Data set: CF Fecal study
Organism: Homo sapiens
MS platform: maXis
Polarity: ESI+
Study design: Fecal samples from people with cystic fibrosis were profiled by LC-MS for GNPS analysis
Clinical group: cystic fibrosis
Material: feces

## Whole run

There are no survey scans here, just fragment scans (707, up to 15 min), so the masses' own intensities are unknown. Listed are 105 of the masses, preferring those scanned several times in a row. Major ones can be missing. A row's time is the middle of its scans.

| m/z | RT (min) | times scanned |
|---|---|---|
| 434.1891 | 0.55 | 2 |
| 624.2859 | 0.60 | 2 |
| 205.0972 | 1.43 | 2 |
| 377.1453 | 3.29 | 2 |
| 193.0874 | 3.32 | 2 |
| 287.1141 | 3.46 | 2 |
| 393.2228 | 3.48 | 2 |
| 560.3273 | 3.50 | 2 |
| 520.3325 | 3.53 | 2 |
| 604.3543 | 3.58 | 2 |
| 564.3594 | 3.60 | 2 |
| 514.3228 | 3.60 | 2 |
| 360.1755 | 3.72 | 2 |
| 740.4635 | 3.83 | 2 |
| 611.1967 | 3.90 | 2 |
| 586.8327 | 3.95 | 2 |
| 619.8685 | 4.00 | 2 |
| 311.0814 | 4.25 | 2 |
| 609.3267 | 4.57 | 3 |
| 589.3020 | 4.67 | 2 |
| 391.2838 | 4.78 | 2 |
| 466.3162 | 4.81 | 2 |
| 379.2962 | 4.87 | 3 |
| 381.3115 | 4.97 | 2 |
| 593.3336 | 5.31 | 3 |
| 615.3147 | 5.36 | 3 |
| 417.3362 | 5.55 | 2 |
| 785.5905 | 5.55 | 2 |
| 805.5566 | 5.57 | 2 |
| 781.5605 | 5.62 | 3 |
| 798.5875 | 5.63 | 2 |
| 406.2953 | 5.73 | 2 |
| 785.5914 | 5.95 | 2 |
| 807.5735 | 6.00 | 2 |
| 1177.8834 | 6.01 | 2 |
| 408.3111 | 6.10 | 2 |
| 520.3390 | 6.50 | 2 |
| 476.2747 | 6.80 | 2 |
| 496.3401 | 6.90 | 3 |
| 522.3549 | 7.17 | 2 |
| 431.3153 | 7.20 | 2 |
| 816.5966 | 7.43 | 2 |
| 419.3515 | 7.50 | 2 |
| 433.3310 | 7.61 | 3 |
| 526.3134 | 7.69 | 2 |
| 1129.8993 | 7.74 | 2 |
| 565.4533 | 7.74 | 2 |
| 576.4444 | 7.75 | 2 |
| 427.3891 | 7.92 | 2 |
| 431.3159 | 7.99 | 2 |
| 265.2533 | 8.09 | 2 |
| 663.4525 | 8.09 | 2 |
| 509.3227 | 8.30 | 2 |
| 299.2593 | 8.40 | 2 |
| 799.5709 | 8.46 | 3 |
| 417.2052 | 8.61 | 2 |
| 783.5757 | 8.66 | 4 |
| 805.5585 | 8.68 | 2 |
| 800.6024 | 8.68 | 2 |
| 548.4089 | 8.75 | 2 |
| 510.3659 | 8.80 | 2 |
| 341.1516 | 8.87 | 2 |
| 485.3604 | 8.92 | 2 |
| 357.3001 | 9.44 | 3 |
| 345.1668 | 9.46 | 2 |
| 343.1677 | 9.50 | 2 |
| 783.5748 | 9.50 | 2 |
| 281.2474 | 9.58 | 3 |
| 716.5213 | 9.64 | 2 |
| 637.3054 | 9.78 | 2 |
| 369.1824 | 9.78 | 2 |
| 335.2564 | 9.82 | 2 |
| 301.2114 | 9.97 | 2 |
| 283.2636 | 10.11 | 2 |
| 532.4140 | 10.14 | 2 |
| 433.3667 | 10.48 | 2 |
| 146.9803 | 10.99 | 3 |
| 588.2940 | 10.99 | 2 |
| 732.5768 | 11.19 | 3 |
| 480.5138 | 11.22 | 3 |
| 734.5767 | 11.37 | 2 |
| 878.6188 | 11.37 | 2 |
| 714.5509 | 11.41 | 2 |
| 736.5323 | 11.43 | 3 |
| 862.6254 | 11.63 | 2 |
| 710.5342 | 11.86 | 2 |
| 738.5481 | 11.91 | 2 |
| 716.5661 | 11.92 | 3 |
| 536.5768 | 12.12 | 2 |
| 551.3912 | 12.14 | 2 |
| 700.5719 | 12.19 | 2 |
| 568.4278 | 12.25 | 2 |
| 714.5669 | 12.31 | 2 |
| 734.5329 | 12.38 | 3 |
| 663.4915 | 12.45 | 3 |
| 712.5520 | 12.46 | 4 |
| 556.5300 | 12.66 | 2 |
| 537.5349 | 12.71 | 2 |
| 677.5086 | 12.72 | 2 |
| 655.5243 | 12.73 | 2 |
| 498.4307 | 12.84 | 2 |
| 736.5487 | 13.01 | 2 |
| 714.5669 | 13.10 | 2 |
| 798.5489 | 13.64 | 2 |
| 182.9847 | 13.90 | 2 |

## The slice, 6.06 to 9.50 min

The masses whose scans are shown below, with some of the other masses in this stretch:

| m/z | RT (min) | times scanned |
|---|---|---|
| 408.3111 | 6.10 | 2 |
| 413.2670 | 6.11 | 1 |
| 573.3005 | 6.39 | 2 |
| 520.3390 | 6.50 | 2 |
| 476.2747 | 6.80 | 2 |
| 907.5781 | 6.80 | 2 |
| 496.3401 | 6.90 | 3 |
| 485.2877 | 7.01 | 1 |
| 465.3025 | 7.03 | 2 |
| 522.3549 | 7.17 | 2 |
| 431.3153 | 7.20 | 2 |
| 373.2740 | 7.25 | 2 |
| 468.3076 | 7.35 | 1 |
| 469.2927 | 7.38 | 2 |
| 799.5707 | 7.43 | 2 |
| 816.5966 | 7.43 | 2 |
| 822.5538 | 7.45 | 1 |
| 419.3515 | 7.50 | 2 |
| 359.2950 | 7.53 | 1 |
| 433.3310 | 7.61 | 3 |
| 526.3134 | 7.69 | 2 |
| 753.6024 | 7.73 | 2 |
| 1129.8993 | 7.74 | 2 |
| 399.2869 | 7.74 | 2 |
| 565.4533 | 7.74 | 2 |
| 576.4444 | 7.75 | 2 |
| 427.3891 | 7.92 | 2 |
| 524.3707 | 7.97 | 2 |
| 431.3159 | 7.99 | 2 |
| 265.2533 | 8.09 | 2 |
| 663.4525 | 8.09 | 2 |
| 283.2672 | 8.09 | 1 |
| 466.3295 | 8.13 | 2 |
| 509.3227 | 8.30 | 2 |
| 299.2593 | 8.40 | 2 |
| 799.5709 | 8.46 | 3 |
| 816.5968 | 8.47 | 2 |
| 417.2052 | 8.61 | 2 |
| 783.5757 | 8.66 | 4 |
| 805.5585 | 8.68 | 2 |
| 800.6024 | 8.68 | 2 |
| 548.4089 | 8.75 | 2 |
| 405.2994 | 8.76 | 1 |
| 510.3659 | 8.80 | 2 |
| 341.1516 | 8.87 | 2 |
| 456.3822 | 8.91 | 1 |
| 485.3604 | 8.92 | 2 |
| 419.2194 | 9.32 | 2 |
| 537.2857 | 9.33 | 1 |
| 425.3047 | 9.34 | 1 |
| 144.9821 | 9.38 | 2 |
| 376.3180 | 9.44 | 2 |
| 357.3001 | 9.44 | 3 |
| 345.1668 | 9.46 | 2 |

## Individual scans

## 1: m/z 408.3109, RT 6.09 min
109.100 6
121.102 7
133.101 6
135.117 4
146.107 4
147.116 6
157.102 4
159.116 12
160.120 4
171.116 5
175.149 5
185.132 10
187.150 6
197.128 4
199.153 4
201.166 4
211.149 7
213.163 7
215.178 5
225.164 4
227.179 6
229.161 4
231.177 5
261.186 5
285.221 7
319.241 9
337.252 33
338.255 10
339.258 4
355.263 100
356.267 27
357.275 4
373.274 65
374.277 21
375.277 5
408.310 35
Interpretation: Tentatively 7alpha-hydroxy-3-oxo-5beta-cholan-24-oate, CC(CCC(=O)O)C1CCC2C3C(O)CC4CC(=O)CCC4(C)C3CCC12C or a related isomer (C24H38O4, [M+NH4]+). Class: Steroids and steroid derivatives.
Candidates for C24H38O4 [M+NH4]+, with the chance of each:
  7alpha-hydroxy-3-oxo-5beta-cholan-24-oate, CC(CCC(=O)O)C1CCC2C3C(O)CC4CC(=O)CCC4(C)C3CCC12C: 0.40
  12alpha-hydroxy-3-oxo-5beta-cholan-24-oate, CC(CCC(=O)O)C1CCC2C3CCC4CC(=O)CCC4(C)C3CC(O)C12C: 0.24
  3beta-Hydroxy-11-oxo-5beta-cholan-24-oic Acid, CC(CCC(=O)O)C1CCC2C3CCC4CC(O)CCC4(C)C3C(=O)CC12C: 0.06
  CC(CCC(=O)O)C1CCC2C3CC(=O)C4CC(O)CCC4(C)C3CCC12C: 0.05
  something else: 0.25
Fragment ions:
  109.100 C8H13+
  121.102 C9H13+
  133.101 C10H13+
  135.117 C10H15+
  147.116 C11H15+
  159.116 C12H15+
  171.116 C13H15+
  185.132 C14H17+
  211.149 C16H19+
  213.163 C16H21+
  215.178 C16H23+
  261.186 C17H25O2+
  319.241 C24H31+
  337.252 C24H33O+
  355.263 C24H35O2+ (loss of 2 H2O + NH3)
  373.274 C24H37O3+ (loss of H2O + NH3)
  408.310 C24H42NO4+ (precursor)

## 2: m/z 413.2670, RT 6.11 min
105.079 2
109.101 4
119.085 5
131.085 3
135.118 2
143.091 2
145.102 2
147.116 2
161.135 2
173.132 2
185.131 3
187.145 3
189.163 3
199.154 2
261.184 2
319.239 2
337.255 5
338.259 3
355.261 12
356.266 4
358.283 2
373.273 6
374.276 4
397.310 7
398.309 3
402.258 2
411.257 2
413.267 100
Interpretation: Appears at about the same time as scan 1, and the two masses fit one molecule, C24H38O4, as [M+NH4]+ there and [M+Na]+ here. That would make the ion C24H38NaO4+.
Candidates for C24H38O4 [M+Na]+, with the chance of each:
  Apocholic acid, CC(CCC(=O)O)C1CCC2=C3CCC4CC(O)CCC4(C)C3CC(O)C21C: 0.43
  3a,7k-chenodeoxy-cholic-acid, CC(CCC(=O)O)C1CCC2C3C(=O)CC4CC(O)CCC4(C)C3CCC12C: 0.19
  CC(CCC(=O)O)C1CCC2C3CC(=O)C4CC(O)CCC4(C)C3CCC12C: 0.08
  3beta-Hydroxy-11-oxo-5beta-cholan-24-oic Acid, CC(CCC(=O)O)C1CCC2C3CCC4CC(O)CCC4(C)C3C(=O)CC12C: 0.07
  something else: 0.23
Fragment ions:
  109.101 C8H13+
  119.085 C9H11+
  131.085 C10H11+
  135.118 C10H15+
  145.102 C11H13+
  147.116 C11H15+
  173.132 C13H17+
  337.255 C24H33O+
  413.267 C24H38NaO4+ (precursor)

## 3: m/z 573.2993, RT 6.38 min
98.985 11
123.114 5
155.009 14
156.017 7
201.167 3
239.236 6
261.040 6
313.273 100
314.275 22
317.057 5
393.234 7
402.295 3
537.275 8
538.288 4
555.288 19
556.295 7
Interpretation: Probably LPI 16:0, C25H49O12P, as [M+H]+.
Fragment ions:
  98.985 H4O4P+
  239.236 C16H31O+
  261.040 C13H9O6+
  313.273 C19H37O3+

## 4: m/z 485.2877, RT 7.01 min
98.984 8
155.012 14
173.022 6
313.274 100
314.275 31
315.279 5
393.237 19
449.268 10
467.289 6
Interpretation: LPG 16:0, C22H45O9P, [M+H]+ (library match). Compound class: lysophosphatidylglycerol.
Fragment ions:
  313.274 C19H37O3+
  449.268 C22H42O7P+ (loss of 2 H2O)

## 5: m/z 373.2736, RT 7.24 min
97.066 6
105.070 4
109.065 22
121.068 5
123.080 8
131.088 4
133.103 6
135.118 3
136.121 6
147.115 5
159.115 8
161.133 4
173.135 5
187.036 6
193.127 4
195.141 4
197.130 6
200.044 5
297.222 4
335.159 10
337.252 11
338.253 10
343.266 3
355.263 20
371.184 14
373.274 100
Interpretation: Ion C24H37O3+, likely [M+H]+ of C24H36O3; structure open.

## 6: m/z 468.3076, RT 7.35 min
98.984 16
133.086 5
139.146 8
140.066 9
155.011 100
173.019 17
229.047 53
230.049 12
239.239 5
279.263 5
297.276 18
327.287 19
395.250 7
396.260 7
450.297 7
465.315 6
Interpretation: Composition C22H47NO7P+; not identified further. Class: Glycerophospholipids.
Fragment ions:
  98.984 H4O4P+
  133.086 C6H13O3+
  155.011 C3H8O5P+
  229.047 C6H14O7P+
  327.287 C20H39O3+
  450.297 C22H45NO6P+ (loss of H2O)

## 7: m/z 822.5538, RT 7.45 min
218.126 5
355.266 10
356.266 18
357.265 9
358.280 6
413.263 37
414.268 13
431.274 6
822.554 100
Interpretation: Ion formula probably C48H78NaO9+. The selected precursor is its M+1 isotope peak.

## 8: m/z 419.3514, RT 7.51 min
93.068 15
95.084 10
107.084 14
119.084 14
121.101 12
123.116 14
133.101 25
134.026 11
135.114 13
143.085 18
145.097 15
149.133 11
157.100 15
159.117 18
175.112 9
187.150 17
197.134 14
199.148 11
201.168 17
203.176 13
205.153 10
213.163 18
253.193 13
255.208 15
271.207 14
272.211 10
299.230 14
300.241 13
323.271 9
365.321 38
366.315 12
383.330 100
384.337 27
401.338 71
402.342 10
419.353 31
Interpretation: Ion C27H47O3+, likely [M+H]+ of C27H46O3; structure open. Class: Steroids and steroid derivatives.
Fragment ions:
  119.084 C9H11+
  121.101 C9H13+
  123.116 C9H15+
  133.101 C10H13+
  143.085 C11H11+
  149.133 C11H17+
  157.100 C12H13+
  159.117 C12H15+
  175.112 C12H15O+
  197.134 C15H17+
  199.148 C15H19+
  213.163 C16H21+
  272.211 C19H28O+•
  323.271 C24H35+
  365.321 C27H41+ (loss of 3 H2O)
  383.330 C27H43O+ (loss of 2 H2O)
  384.337 C27H44O+•
  419.353 C27H47O3+ (precursor)

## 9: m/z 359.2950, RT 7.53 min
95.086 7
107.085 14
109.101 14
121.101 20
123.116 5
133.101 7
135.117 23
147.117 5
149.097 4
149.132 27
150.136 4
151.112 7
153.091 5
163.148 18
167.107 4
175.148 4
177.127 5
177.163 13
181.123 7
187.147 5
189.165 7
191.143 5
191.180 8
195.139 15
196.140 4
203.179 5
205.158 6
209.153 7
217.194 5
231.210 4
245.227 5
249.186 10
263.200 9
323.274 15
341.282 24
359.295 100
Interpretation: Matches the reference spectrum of Lithocholic acid. Formula C24H40O3, ion [M+H-H2O]+, structure CC(CCC(=O)O)C1CCC2C3CCC4CC(O)CCC4(C)C3CCC12C. (Lipids and lipid-like molecules > Steroids and steroid derivatives).
Fragment ions:
  95.086 C7H11+
  107.085 C8H11+
  109.101 C8H13+
  121.101 C9H13+
  123.116 C9H15+
  133.101 C10H13+
  135.117 C10H15+
  147.117 C11H15+
  149.097 C10H13O+
  149.132 C11H17+
  151.112 C10H15O+
  153.091 C9H13O2+
  163.148 C12H19+
  167.107 C10H15O2+
  175.148 C13H19+
  177.127 C12H17O+
  177.163 C13H21+
  181.123 C11H17O2+
  187.147 C14H19+
  191.143 C13H19O+
  195.139 C12H19O2+
  203.179 C15H23+
  205.158 C14H21O+
  209.153 C13H21O2+
  217.194 C16H25+
  231.210 C17H27+
  249.186 C16H25O2+
  263.200 C17H27O2+ (loss of C7H12)
  323.274 C24H35+ (loss of 2 H2O)
  341.282 C24H37O+ (loss of H2O)
  359.295 C24H39O2+ (precursor)

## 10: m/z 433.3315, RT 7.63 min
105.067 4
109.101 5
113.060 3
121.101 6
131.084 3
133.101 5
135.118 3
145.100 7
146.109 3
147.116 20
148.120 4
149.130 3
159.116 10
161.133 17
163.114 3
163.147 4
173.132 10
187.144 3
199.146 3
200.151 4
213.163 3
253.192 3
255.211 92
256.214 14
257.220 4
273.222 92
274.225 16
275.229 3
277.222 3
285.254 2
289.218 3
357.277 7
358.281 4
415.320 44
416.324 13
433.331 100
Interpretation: Composition C27H45O4+; not identified further.
Fragment ions:
  109.101 C8H13+
  121.101 C9H13+
  133.101 C10H13+
  145.100 C11H13+
  147.116 C11H15+
  159.116 C12H15+
  161.133 C12H17+
  173.132 C13H17+
  255.211 C19H27+
  273.222 C19H29O+
  357.277 C24H37O2+ (loss of C3H8O2)
  415.320 C27H43O3+ (loss of H2O)
  433.331 C27H45O4+ (precursor)

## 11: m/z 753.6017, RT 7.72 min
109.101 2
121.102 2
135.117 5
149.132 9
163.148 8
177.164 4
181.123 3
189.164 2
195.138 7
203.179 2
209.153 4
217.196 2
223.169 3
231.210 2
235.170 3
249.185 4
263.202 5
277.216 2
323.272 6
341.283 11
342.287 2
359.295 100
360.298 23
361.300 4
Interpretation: Composition C48H81O6+; not identified further. Class: Steroids and steroid derivatives.
Fragment ions:
  135.117 C10H15+
  149.132 C11H17+
  163.148 C12H19+
  177.164 C13H21+
  195.138 C12H19O2+
  209.153 C13H21O2+
  249.185 C16H25O2+
  263.202 C17H27O2+
  323.272 C24H35+
  341.283 C24H37O+
  359.295 C24H39O2+

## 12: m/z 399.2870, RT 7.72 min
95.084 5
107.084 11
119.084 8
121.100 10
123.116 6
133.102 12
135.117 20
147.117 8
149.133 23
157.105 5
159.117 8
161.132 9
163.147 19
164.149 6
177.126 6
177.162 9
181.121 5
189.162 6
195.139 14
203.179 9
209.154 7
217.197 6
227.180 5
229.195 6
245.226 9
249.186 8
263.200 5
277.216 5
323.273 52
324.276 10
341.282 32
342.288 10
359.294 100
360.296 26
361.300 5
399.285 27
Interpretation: Level 3: C24H40O3 | [M+Na]+ | Lithocholic acid or isomer | CC(CCC(=O)O)C1CCC2C3CCC4CC(O)CCC4(C)C3CCC12C. Belongs to Lipids and lipid-like molecules / Steroids and steroid derivatives.
Fragment ions:
  107.084 C8H11+
  121.100 C9H13+
  123.116 C9H15+
  133.102 C10H13+
  135.117 C10H15+
  147.117 C11H15+
  149.133 C11H17+
  159.117 C12H15+
  161.132 C12H17+
  181.121 C11H17O2+
  195.139 C12H19O2+
  203.179 C15H23+
  209.154 C13H21O2+
  227.180 C17H23+
  229.195 C17H25+
  245.226 C18H29+
  249.186 C16H25O2+
  323.273 C24H35+
  399.285 C24H40NaO3+ (precursor)

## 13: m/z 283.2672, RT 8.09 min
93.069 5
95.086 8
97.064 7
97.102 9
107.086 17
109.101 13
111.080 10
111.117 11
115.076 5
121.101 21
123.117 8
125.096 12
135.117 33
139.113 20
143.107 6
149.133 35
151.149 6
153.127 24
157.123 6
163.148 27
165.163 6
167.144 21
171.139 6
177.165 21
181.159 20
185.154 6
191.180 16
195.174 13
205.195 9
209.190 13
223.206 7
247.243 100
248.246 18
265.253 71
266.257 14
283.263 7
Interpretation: Not annotated.

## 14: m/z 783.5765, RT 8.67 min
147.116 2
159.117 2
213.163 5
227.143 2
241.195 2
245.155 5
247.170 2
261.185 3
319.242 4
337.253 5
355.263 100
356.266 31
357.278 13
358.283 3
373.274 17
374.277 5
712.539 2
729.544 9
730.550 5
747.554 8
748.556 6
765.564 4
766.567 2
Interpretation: Tentatively CC(CCC(=O)O)C1CCC2C3C(O)CC4CC(OC(=O)CCC(C)C5CCC6C7C(O)CC8CC(O)CCC8(C)C7CC(O)C56C)CCC4(C)C3CCC12C or a related isomer (C48H78O8, [M+H]+).
Candidates for C48H78O8 [M+H]+, with the chance of each:
  CC(CCC(=O)O)C1CCC2C3C(O)CC4CC(OC(=O)CCC(C)C5CCC6C7C(O)CC8CC(O)CCC8(C)C7CC(O)C56C)CCC4(C)C3CCC12C: 0.24
  CC(CCC(=O)OC1CCC2(C)C(C1)CC(O)C1C2CC(O)C2(C)C(C(C)CCC(=O)O)CCC12)C1CCC2C3CCC4CC(O)CCC4(C)C3CC(O)C12C: 0.12
  CC(CCC(=O)OC1CCC2(C)C(C1)CC(O)C1C2CC(O)C2(C)C(C(C)CCC(=O)O)CCC12)C1CCC2C3C(O)CC4CC(O)CCC4(C)C3CCC12C: 0.07
  something else: 0.57
Fragment ions:
  213.163 C16H21+
  245.155 C16H21O2+
  337.253 C24H33O+
  355.263 C24H35O2+
  357.278 C24H37O2+
  373.274 C24H37O3+
  729.544 C48H73O5+ (loss of 3 H2O)
  747.554 C48H75O6+ (loss of 2 H2O)

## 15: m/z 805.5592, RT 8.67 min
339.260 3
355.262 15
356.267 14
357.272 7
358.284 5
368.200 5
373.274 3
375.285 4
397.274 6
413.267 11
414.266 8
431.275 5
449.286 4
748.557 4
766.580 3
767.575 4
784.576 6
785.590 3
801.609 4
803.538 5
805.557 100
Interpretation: Comes out with scan 14, and the two masses fit one molecule, C48H78O8, as [M+H]+ there and [M+Na]+ here. Tentatively CC(CCC(=O)O)C1CCC2C3C(O)CC4CC(OC(=O)CCC(C)C5CCC6C7C(O)CC8CC(O)CCC8(C)C7CC(O)C56C)CCC4(C)C3CCC12C or a related isomer (C48H78O8, [M+Na]+). This ion alone may not settle the call.
Fragment ions:
  356.267 C22H37NaO2+•
  368.200 C23H28O4+•
  373.274 C24H37O3+
  375.285 C22H40NaO3+
  449.286 C24H42NaO6+
  748.557 C46H77NaO6+•
  805.557 C48H78NaO8+ (precursor)

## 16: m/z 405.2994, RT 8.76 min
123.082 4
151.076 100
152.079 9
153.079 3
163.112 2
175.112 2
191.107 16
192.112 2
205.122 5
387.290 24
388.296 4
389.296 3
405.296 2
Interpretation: Composition C25H41O4+; not identified further. Class: Prenol lipids.
Fragment ions:
  151.076 C9H11O2+
  191.107 C12H15O2+
  205.122 C13H17O2+
  387.290 C25H39O3+ (loss of H2O)
  405.296 C25H41O4+ (precursor)

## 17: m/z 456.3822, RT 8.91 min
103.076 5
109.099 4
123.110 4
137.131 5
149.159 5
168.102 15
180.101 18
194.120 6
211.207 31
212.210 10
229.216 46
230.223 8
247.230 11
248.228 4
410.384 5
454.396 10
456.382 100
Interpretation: Ion formula probably C30H50NO2+. This scan alone may not settle the call.
Fragment ions:
  103.076 C5H11O2+
  168.102 C9H14NO2+
  180.101 C10H14NO2+
  211.207 C14H27O+
  229.216 C14H29O2+
  247.230 C17H29N+•
  456.382 C30H50NO2+ (precursor)

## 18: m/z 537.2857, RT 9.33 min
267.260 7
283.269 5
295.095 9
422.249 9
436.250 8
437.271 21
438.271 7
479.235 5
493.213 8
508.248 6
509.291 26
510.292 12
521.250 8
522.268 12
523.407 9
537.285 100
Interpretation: Ion formula probably C33H37N4O3+. Class: Tetrapyrroles and derivatives. This scan alone may not settle the call.
Candidates for C33H36N4O3 [M+H]+, with the chance of each:
  C=Cc1c(C)c2[nH]c1=CC1=NC(=Cc3[nH]c4c(c3C)C(=O)OC(=O)C4C3N=C(C=2)C(C)C3CCC)C(CC)=C1C: 0.09
  C=Cc1c(C)c2cc3nc(c(C)c4nc(cc5[nH]c(cc1[nH]2)c(C)c5CC)C(C)=C4)C(CCC(=O)OC=O)C3C: 0.06
  C=Cc1c2[nH]c(c1C)C=C1NC(=C3CC(=O)OC(=O)c4c3[nH]c(c4C)C=c3[nH]c(c(C)c3CC)=C2)C(CC)C1C: 0.03
  something else: 0.82
Fragment ions:
  295.095 C16H13N3O3+•
  422.249 C30H32NO+
  436.250 C30H32N2O+•
  437.271 C29H33N4+
  479.235 C31H31N2O3+ (loss of C2H6N2)
  508.248 C31H32N4O3+•
  509.291 C32H37N4O2+ (loss of CO)
  537.285 C33H37N4O3+ (precursor)

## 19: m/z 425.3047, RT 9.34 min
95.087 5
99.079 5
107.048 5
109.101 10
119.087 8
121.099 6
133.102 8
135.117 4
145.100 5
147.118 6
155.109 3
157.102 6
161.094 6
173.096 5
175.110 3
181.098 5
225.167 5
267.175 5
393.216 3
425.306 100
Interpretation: Ion formula probably C28H41O3+.
Fragment ions:
  95.087 C7H11+
  99.079 C6H11O+
  107.048 C7H7O+
  109.101 C8H13+
  119.087 C9H11+
  133.102 C10H13+
  135.117 C10H15+
  145.100 C11H13+
  157.102 C12H13+
  173.096 C12H13O+
  175.110 C12H15O+
  267.175 C19H23O+
  425.306 C28H41O3+ (precursor)

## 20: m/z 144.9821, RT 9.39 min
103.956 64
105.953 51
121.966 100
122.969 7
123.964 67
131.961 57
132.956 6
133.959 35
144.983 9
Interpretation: Reads as inorganic or metal-containing ion.

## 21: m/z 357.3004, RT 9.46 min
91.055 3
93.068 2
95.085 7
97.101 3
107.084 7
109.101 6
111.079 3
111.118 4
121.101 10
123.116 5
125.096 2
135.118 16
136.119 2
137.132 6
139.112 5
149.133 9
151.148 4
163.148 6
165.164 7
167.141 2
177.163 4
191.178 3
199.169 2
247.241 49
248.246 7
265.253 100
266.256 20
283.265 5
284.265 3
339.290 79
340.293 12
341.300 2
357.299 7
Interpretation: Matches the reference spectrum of MG 18:1: C21H40O4, ion [M+H]+. Belongs to monoacylglycerol.
Fragment ions:
  95.085 C7H11+
  97.101 C7H13+
  107.084 C8H11+
  109.101 C8H13+
  111.079 C7H11O+
  111.118 C8H15+
  121.101 C9H13+
  123.116 C9H15+
  125.096 C8H13O+
  135.118 C10H15+
  137.132 C10H17+
  139.112 C9H15O+
  149.133 C11H17+
  151.148 C11H19+
  163.148 C12H19+
  165.164 C12H21+
  177.163 C13H21+
  247.241 C18H31+
  265.253 C18H33O+ (loss of C3H8O3)
  283.265 C18H35O2+ (loss of C3H6O2)
  339.290 C21H39O3+ (loss of H2O)
  357.299 C21H41O4+ (precursor)

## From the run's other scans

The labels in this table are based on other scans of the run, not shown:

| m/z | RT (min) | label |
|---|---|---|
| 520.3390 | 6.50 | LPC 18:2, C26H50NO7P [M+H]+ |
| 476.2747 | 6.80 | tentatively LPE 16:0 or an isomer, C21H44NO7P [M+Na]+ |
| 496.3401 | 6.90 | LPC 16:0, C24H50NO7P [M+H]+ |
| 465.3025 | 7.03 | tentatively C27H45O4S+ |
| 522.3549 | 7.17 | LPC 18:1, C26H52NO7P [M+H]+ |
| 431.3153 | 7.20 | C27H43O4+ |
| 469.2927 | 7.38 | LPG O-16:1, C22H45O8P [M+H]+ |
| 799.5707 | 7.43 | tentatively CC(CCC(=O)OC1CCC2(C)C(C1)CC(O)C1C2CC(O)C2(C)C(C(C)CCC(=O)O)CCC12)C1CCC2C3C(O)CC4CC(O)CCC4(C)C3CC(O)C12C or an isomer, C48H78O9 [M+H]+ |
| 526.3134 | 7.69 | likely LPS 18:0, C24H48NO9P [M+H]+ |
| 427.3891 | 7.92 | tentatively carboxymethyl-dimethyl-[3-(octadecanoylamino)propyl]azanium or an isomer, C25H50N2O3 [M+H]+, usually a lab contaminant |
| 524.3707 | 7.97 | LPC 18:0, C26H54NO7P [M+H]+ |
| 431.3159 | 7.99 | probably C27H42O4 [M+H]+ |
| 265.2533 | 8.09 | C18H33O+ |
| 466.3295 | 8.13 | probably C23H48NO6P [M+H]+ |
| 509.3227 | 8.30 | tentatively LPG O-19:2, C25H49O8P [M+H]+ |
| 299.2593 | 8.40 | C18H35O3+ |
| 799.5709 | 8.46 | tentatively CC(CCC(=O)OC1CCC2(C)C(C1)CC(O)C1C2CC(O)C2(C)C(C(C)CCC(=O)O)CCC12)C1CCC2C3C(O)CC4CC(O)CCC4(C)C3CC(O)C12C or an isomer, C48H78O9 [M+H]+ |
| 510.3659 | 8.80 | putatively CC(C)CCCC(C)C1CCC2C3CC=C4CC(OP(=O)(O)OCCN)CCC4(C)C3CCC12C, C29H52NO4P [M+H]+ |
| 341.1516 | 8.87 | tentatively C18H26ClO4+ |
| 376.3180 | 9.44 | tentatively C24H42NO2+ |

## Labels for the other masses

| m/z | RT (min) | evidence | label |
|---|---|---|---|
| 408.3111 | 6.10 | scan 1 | tentatively 7alpha-hydroxy-3-oxo-5beta-cholan-24-oate or an isomer, C24H38O4 [M+NH4]+ |
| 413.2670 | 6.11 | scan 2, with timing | probably [M+Na]+ of the molecule that gives 408.3111 (tentatively 7alpha-hydroxy-3-oxo-5beta-cholan-24-oate or an isomer) |
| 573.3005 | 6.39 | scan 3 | likely LPI 16:0, C25H49O12P [M+H]+ |
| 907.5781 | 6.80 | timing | probably [2M+H]+ of the molecule that gives 476.2747 (tentatively LPE 16:0 or an isomer) |
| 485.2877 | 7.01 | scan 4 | putatively LPG 16:0, C22H45O9P [M+H]+ |
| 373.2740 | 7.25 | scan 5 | probably C24H36O3 [M+H]+ |
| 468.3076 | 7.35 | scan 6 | C22H47NO7P+ |
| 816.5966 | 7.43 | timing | probably [M+NH4]+ of the molecule that gives 799.5707 (C48H78O9) |
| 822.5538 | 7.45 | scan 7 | perhaps an isotope peak of C48H78NaO9+ |
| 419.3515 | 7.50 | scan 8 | probably C27H46O3 [M+H]+ |
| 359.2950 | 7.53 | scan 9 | putatively Lithocholic acid, C24H40O3 [M+H-H2O]+ |
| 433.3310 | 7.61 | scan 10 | C27H45O4+ |
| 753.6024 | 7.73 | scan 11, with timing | probably [2M+H]+ of the molecule that gives 399.2869 (tentatively Lithocholic acid or an isomer) |
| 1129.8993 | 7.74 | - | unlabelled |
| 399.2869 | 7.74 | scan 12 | tentatively Lithocholic acid or an isomer, C24H40O3 [M+Na]+ |
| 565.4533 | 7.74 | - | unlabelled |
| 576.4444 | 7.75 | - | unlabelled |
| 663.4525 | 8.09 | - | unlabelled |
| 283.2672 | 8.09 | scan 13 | unlabelled |
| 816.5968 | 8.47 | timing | probably [M+NH4]+ of the molecule that gives 799.5709 (C48H78O9) |
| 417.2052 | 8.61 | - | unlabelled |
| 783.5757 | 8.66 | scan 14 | tentatively CC(CCC(=O)O)C1CCC2C3C(O)CC4CC(OC(=O)CCC(C)C5CCC6C7C(O)CC8CC(O)CCC8(C)C7CC(O)C56C)CCC4(C)C3CCC12C or an isomer, C48H78O8 [M+H]+ |
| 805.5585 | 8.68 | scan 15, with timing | probably [M+Na]+ of the molecule that gives 783.5757 (C48H78O8) |
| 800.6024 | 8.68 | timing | probably [M+NH4]+ of the molecule that gives 783.5757 (C48H78O8) |
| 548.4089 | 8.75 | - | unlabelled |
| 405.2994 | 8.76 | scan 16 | C25H41O4+ |
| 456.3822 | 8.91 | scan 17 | tentatively C30H50NO2+ |
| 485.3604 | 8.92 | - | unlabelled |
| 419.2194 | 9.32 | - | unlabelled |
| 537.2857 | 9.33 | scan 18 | tentatively C33H37N4O3+ |
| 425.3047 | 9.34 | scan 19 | tentatively C28H41O3+ |
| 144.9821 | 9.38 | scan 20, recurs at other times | probably an inorganic or metal-containing ion (perhaps background, or a peak's tail) |
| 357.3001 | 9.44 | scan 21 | putatively MG 18:1, C21H40O4 [M+H]+ |
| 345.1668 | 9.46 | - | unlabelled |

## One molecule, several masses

- At 6.10 min, 2 masses probably come from one molecule, tentatively 7alpha-hydroxy-3-oxo-5beta-cholan-24-oate or an isomer (C24H38O4): 408.3111 [M+NH4]+ and 413.2670 [M+Na]+.
- At 6.80 min, 2 masses probably come from one molecule, tentatively LPE 16:0 or an isomer (C21H44NO7P): 476.2747 [M+Na]+ and 907.5781 [2M+H]+.
- At 7.43 min, 2 masses probably come from one molecule, tentatively CC(CCC(=O)OC1CCC2(C)C(C1)CC(O)C1C2CC(O)C2(C)C(C(C)CCC(=O)O)CCC12)C1CCC2C3C(O)CC4CC(O)CCC4(C)C3CC(O)C12C or an isomer (C48H78O9): 799.5707 [M+H]+ and 816.5966 [M+NH4]+.
- At 7.74 min, 2 masses probably come from one molecule, tentatively Lithocholic acid or an isomer (C24H40O3): 399.2869 [M+Na]+ and 753.6024 [2M+H]+.
- At 8.46 min, 2 masses probably come from one molecule, tentatively CC(CCC(=O)OC1CCC2(C)C(C1)CC(O)C1C2CC(O)C2(C)C(C(C)CCC(=O)O)CCC12)C1CCC2C3C(O)CC4CC(O)CCC4(C)C3CC(O)C12C or an isomer (C48H78O9): 799.5709 [M+H]+ and 816.5968 [M+NH4]+.
- At 8.66 min, 3 masses probably come from one molecule, tentatively CC(CCC(=O)O)C1CCC2C3C(O)CC4CC(OC(=O)CCC(C)C5CCC6C7C(O)CC8CC(O)CCC8(C)C7CC(O)C56C)CCC4(C)C3CCC12C or an isomer (C48H78O8): 783.5757 [M+H]+, 805.5585 [M+Na]+ and 800.6024 [M+NH4]+.